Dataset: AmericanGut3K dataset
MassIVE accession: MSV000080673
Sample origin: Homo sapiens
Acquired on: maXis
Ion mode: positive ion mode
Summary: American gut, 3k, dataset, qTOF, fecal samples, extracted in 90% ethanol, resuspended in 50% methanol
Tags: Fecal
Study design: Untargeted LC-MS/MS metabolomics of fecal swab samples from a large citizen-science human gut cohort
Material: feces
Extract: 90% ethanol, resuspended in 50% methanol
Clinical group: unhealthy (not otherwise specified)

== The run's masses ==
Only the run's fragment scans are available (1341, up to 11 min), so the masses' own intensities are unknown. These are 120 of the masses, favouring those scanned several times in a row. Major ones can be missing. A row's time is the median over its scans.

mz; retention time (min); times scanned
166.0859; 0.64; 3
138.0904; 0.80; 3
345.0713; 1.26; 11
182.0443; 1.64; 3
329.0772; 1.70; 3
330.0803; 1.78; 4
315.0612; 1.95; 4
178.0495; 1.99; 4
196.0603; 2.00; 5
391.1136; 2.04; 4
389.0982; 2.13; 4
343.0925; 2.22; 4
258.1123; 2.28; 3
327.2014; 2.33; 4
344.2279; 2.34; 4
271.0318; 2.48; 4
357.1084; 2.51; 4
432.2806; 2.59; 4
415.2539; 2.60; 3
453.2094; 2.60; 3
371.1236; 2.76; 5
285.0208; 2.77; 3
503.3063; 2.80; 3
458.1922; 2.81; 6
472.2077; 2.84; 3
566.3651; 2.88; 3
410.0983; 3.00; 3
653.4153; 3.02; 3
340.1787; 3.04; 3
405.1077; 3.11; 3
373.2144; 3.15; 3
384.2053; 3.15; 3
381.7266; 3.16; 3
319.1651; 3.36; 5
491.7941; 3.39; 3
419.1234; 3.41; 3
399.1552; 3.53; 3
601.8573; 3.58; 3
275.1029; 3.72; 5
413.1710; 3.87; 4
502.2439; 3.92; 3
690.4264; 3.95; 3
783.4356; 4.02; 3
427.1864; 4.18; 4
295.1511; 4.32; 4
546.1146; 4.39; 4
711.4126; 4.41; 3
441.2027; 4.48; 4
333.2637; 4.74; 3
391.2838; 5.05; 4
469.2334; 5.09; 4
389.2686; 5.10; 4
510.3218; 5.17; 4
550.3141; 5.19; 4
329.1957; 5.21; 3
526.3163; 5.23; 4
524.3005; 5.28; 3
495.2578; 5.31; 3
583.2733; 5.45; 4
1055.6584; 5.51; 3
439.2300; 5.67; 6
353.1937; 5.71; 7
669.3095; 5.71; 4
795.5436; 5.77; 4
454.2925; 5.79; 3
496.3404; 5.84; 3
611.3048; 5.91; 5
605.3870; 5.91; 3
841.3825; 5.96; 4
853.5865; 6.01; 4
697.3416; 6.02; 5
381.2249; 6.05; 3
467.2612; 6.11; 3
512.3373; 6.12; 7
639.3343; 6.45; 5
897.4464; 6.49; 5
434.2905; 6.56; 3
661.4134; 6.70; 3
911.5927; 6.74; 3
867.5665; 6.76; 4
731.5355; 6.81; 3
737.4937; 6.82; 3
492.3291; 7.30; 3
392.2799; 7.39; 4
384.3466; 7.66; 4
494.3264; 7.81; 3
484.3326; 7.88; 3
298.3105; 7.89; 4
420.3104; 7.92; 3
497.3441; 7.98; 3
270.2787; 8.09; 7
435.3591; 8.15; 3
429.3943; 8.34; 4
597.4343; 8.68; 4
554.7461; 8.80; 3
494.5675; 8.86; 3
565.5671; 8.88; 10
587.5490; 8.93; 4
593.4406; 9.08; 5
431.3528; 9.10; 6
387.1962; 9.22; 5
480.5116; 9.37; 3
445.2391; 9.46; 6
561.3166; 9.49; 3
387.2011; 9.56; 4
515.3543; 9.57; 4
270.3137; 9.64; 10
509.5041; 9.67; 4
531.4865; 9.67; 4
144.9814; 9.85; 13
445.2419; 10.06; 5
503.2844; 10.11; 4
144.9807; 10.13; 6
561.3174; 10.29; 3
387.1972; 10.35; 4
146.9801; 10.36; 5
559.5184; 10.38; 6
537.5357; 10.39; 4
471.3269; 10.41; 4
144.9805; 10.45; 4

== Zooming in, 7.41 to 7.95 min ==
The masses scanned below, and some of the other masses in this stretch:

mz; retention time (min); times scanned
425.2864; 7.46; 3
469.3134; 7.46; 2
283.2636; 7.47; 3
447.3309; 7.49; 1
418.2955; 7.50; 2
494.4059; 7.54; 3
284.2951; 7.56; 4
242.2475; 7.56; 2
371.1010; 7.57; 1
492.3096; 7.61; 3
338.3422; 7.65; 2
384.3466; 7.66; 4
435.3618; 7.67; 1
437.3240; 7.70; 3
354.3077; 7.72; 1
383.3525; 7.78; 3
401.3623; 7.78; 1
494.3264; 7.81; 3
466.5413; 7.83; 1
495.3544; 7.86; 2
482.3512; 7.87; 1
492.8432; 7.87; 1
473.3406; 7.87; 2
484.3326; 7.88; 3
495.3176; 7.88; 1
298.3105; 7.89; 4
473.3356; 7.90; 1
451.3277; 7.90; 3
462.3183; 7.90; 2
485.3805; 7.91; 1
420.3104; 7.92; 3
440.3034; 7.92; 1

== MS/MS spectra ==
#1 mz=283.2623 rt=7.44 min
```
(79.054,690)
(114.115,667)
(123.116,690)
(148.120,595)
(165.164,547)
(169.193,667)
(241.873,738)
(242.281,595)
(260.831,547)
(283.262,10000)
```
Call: The ion is C18H35O2+. A better scan would help confirm this.

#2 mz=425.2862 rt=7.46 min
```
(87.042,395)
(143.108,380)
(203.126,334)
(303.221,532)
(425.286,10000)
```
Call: Best ion formula, uncertain: C22H42NaO6+. A better scan would help confirm this.

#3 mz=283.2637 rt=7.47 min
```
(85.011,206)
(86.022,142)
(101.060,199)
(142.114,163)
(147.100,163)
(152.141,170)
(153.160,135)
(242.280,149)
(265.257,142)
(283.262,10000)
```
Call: Best ion formula, uncertain: C18H35O2+. May be an in-source fragment.

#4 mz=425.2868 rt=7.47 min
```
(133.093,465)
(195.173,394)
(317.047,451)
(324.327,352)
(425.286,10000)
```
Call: Best ion formula, uncertain: C22H42NaO6+. A better scan would help confirm this.

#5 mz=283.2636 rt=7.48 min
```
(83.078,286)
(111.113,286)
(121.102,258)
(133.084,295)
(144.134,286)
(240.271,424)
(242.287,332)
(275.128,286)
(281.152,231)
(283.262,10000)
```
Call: Best ion formula, uncertain: C18H35O2+. May be an in-source fragment.

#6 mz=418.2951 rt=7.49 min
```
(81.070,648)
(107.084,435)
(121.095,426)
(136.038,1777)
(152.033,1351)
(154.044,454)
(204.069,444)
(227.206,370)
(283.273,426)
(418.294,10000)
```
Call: Best ion formula, uncertain: C25H40NO4+.

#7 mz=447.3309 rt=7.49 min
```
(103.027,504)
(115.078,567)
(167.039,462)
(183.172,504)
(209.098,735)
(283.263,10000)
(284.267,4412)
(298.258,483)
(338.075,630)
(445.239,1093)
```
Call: Best ion formula, uncertain: C24H47O7+. A better scan would help confirm this. Estimated probability 0.80.
Peak formulas, by exact mass:
- 283.263: C18H35O2+
Structure candidates for C24H46O7 [M+H]+, most likely first:
- 2-[2-[2-(2-hexadecanoyloxyethoxy)ethoxy]ethoxy]acetic acid, CCCCCCCCCCCCCCCC(=O)OCCOCCOCCOCC(=O)O 0.15
- CCCCCCC(O)CCCCCCCCCCC(=O)OC(CO)C1OCC(O)C1O 0.03
- CCCCCCCCCCCCCCCC(=O)OCCOCC(O)C1OCC(O)C1O 0.03
- none of these 0.79

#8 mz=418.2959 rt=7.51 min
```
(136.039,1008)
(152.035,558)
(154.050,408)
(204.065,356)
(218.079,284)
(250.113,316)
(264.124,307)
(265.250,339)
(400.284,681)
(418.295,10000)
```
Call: Best ion formula, uncertain: C25H40NO4+. Estimated probability 0.87.
Peak formulas, by exact mass:
- 418.295: C25H40NO4+ precursor
- 400.284: C25H38NO3+
- 264.124: C14H18NO4+
- 218.079: C12H12NO3+
- 204.065: C11H10NO3+
- 154.050: C7H8NO3+
- 136.039: C7H6NO2+

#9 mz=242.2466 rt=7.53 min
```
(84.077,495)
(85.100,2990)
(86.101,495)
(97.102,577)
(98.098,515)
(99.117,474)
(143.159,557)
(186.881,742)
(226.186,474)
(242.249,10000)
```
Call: Best ion formula, uncertain: C15H32NO+. A better scan would help confirm this.

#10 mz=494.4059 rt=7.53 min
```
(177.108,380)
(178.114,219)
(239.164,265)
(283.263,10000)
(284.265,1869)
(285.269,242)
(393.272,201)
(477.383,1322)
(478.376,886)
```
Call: The ion is C26H56NO7+. Much of the strong signal is not assigned to this ion.

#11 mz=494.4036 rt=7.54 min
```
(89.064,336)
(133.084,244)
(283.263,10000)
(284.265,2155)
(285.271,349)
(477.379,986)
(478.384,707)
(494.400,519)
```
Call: The ion is C26H56NO7+. Much of the strong signal is not assigned to this ion.

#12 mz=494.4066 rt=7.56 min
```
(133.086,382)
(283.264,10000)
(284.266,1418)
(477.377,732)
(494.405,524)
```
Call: The ion is C26H56NO7+. Much of the strong signal is not assigned to this ion.

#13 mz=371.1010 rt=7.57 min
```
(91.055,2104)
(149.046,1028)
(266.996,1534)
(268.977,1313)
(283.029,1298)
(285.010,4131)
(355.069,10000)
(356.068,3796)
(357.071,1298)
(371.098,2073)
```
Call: Likely siloxane background ion. Estimated probability 0.95.

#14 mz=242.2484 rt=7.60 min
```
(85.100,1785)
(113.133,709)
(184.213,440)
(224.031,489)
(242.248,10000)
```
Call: The ion is C15H32NO+. A better scan would help confirm this.

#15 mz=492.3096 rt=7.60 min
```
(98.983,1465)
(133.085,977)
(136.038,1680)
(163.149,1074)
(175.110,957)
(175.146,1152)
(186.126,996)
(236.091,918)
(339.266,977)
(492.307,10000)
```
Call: Low-mass fragments fit 163.149 C12H19+.

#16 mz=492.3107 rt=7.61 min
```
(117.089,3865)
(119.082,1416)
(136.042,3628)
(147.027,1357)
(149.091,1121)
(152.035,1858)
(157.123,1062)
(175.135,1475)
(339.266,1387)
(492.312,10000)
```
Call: Low-mass fragments fit 157.123 C9H17O2+.

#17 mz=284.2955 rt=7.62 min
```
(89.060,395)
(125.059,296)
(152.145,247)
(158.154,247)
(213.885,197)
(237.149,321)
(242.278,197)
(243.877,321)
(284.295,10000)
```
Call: Best ion formula, uncertain: C18H38NO+. A better scan would help confirm this.

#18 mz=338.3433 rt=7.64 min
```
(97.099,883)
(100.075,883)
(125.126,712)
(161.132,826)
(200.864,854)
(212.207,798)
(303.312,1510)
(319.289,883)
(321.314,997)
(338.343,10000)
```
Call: Best ion formula, uncertain: C22H44NO+. A better scan would help confirm this.

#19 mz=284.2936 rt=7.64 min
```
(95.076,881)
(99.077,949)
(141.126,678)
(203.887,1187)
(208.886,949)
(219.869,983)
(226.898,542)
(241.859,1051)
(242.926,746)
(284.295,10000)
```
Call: Best ion formula, uncertain: C18H38NO+. A better scan would help confirm this.

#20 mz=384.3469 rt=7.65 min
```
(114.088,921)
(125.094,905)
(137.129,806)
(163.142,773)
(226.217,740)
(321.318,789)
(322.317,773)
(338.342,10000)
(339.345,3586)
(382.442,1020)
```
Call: Ion C23H46NO3+, likely [M+H]+ of C23H45NO3; structure open. Estimated probability 0.77.
Peak formulas, by exact mass:
- 338.342: C22H44NO+
- 226.217: C14H28NO+

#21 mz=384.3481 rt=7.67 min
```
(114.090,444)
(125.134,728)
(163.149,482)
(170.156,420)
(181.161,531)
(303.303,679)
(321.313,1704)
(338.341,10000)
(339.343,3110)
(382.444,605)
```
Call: The ion is C23H46NO3+. A better scan would help confirm this. Estimated probability 0.98.
Peak formulas, by exact mass:
- 338.341: C22H44NO+
- 321.313: C22H41O+
- 303.303: C22H39+

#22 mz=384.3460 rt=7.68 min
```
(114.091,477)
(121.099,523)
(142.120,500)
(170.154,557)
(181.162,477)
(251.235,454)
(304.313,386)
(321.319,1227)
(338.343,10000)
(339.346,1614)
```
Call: Ion C23H46NO3+, likely [M+H]+ of C23H45NO3; structure open. Estimated probability 0.80.
Peak formulas, by exact mass:
- 338.343: C22H44NO+
- 170.154: C10H20NO+
- 114.091: C6H12NO+

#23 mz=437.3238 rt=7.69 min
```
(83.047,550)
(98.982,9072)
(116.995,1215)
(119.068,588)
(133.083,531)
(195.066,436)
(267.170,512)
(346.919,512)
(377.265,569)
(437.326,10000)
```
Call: Best ion formula, uncertain: C24H46NaO5+. This ion alone may not settle the call.

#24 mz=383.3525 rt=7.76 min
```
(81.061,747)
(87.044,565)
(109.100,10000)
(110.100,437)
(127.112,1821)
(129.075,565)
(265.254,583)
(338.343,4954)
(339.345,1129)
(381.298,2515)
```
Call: The ion is C24H47O3+. A better scan would help confirm this.

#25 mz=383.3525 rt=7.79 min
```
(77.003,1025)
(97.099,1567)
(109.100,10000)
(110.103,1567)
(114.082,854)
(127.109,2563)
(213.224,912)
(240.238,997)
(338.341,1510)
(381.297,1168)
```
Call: The ion is C24H47O3+. A better scan would help confirm this. Much of the strong signal is not assigned to this ion.

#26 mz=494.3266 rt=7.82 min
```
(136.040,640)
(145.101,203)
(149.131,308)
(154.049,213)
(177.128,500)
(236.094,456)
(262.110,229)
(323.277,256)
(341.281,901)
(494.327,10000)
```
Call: Best ion formula, uncertain: C31H44NO4+. Estimated probability 0.57.
Peak formulas, by exact mass:
- 494.327: C31H44NO4+ precursor
- 341.281: C24H37O+
- 177.128: C12H17O+
- 154.049: C7H8NO3+
- 145.101: C11H13+
- 136.040: C7H6NO2+

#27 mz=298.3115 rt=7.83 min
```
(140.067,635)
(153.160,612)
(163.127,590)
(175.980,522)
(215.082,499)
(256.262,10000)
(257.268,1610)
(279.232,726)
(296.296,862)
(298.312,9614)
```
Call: Ion C19H40NO+, likely [M+H]+ of C19H39NO; structure open. A better scan would help confirm this. Estimated probability 0.74.
Peak formulas, by exact mass:
- 298.312: C19H40NO+ precursor
- 256.262: C16H34NO+
Structure candidates for C19H39NO [M+H]+, most likely first:
- Hexadecanoic acid propylamide, CCCCCCCCCCCCCCCC(=O)NCCC 0.22
- Palmitoylisopropylamide, CCCCCCCCCCCCCCCC(=O)NC(C)C 0.04
- none of these 0.74

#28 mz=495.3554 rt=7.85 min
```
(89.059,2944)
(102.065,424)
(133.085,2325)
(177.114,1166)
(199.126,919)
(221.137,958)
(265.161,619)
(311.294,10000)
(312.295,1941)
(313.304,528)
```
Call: Best ion formula, uncertain: C24H52N2O6P+. A better scan would help confirm this. Estimated probability 0.71.
Peak formulas, by exact mass:
- 311.294: C20H39O2+

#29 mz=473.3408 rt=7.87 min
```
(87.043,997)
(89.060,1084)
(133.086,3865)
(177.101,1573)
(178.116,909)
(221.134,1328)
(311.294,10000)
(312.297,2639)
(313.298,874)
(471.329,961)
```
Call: Low-mass fragments fit 133.086 C6H13O3+, 89.060 C4H9O2+, 87.043 C4H7O2+. Often a marker: 133.086 (polyethylene glycol unit); isomers are possible.

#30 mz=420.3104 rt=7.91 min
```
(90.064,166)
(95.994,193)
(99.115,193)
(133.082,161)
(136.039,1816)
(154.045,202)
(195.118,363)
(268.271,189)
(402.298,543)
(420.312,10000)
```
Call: Ion C25H42NO4+, likely [M+H]+ of C25H41NO4; structure open. A better scan would help confirm this. Estimated probability 0.77.
Peak formulas, by exact mass:
- 420.312: C25H42NO4+ precursor
- 402.298: C25H40NO3+
- 136.039: C7H6NO2+

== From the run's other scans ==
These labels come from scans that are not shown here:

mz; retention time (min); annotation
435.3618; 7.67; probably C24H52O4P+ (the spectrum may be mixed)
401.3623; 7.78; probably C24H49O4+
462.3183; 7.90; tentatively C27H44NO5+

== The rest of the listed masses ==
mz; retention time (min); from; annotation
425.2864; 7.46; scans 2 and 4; tentatively C22H42NaO6+
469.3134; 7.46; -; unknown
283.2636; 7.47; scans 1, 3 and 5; probably C18H35O2+
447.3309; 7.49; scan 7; tentatively C24H47O7+
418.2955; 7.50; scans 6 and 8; tentatively C25H40NO4+
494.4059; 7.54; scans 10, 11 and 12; probably C26H56NO7+ (the spectrum may be mixed)
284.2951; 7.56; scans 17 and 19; tentatively C18H38NO+
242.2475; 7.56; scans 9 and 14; tentatively C15H32NO+
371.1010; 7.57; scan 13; probably a siloxane background ion
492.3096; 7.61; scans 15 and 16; unknown
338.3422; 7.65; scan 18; tentatively C22H44NO+
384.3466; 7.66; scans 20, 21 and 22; probably C23H45NO3 [M+H]+
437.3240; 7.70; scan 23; tentatively C24H46NaO5+
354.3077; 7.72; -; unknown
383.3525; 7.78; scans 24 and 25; probably C24H47O3+
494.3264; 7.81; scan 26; tentatively C31H44NO4+
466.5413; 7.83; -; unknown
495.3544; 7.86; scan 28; tentatively C24H52N2O6P+
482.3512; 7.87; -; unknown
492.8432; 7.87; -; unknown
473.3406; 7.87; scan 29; unknown
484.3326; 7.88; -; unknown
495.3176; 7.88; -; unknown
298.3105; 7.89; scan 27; probably C19H39NO [M+H]+
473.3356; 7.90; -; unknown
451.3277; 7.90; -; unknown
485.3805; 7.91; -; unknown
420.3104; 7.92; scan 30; probably C25H41NO4 [M+H]+
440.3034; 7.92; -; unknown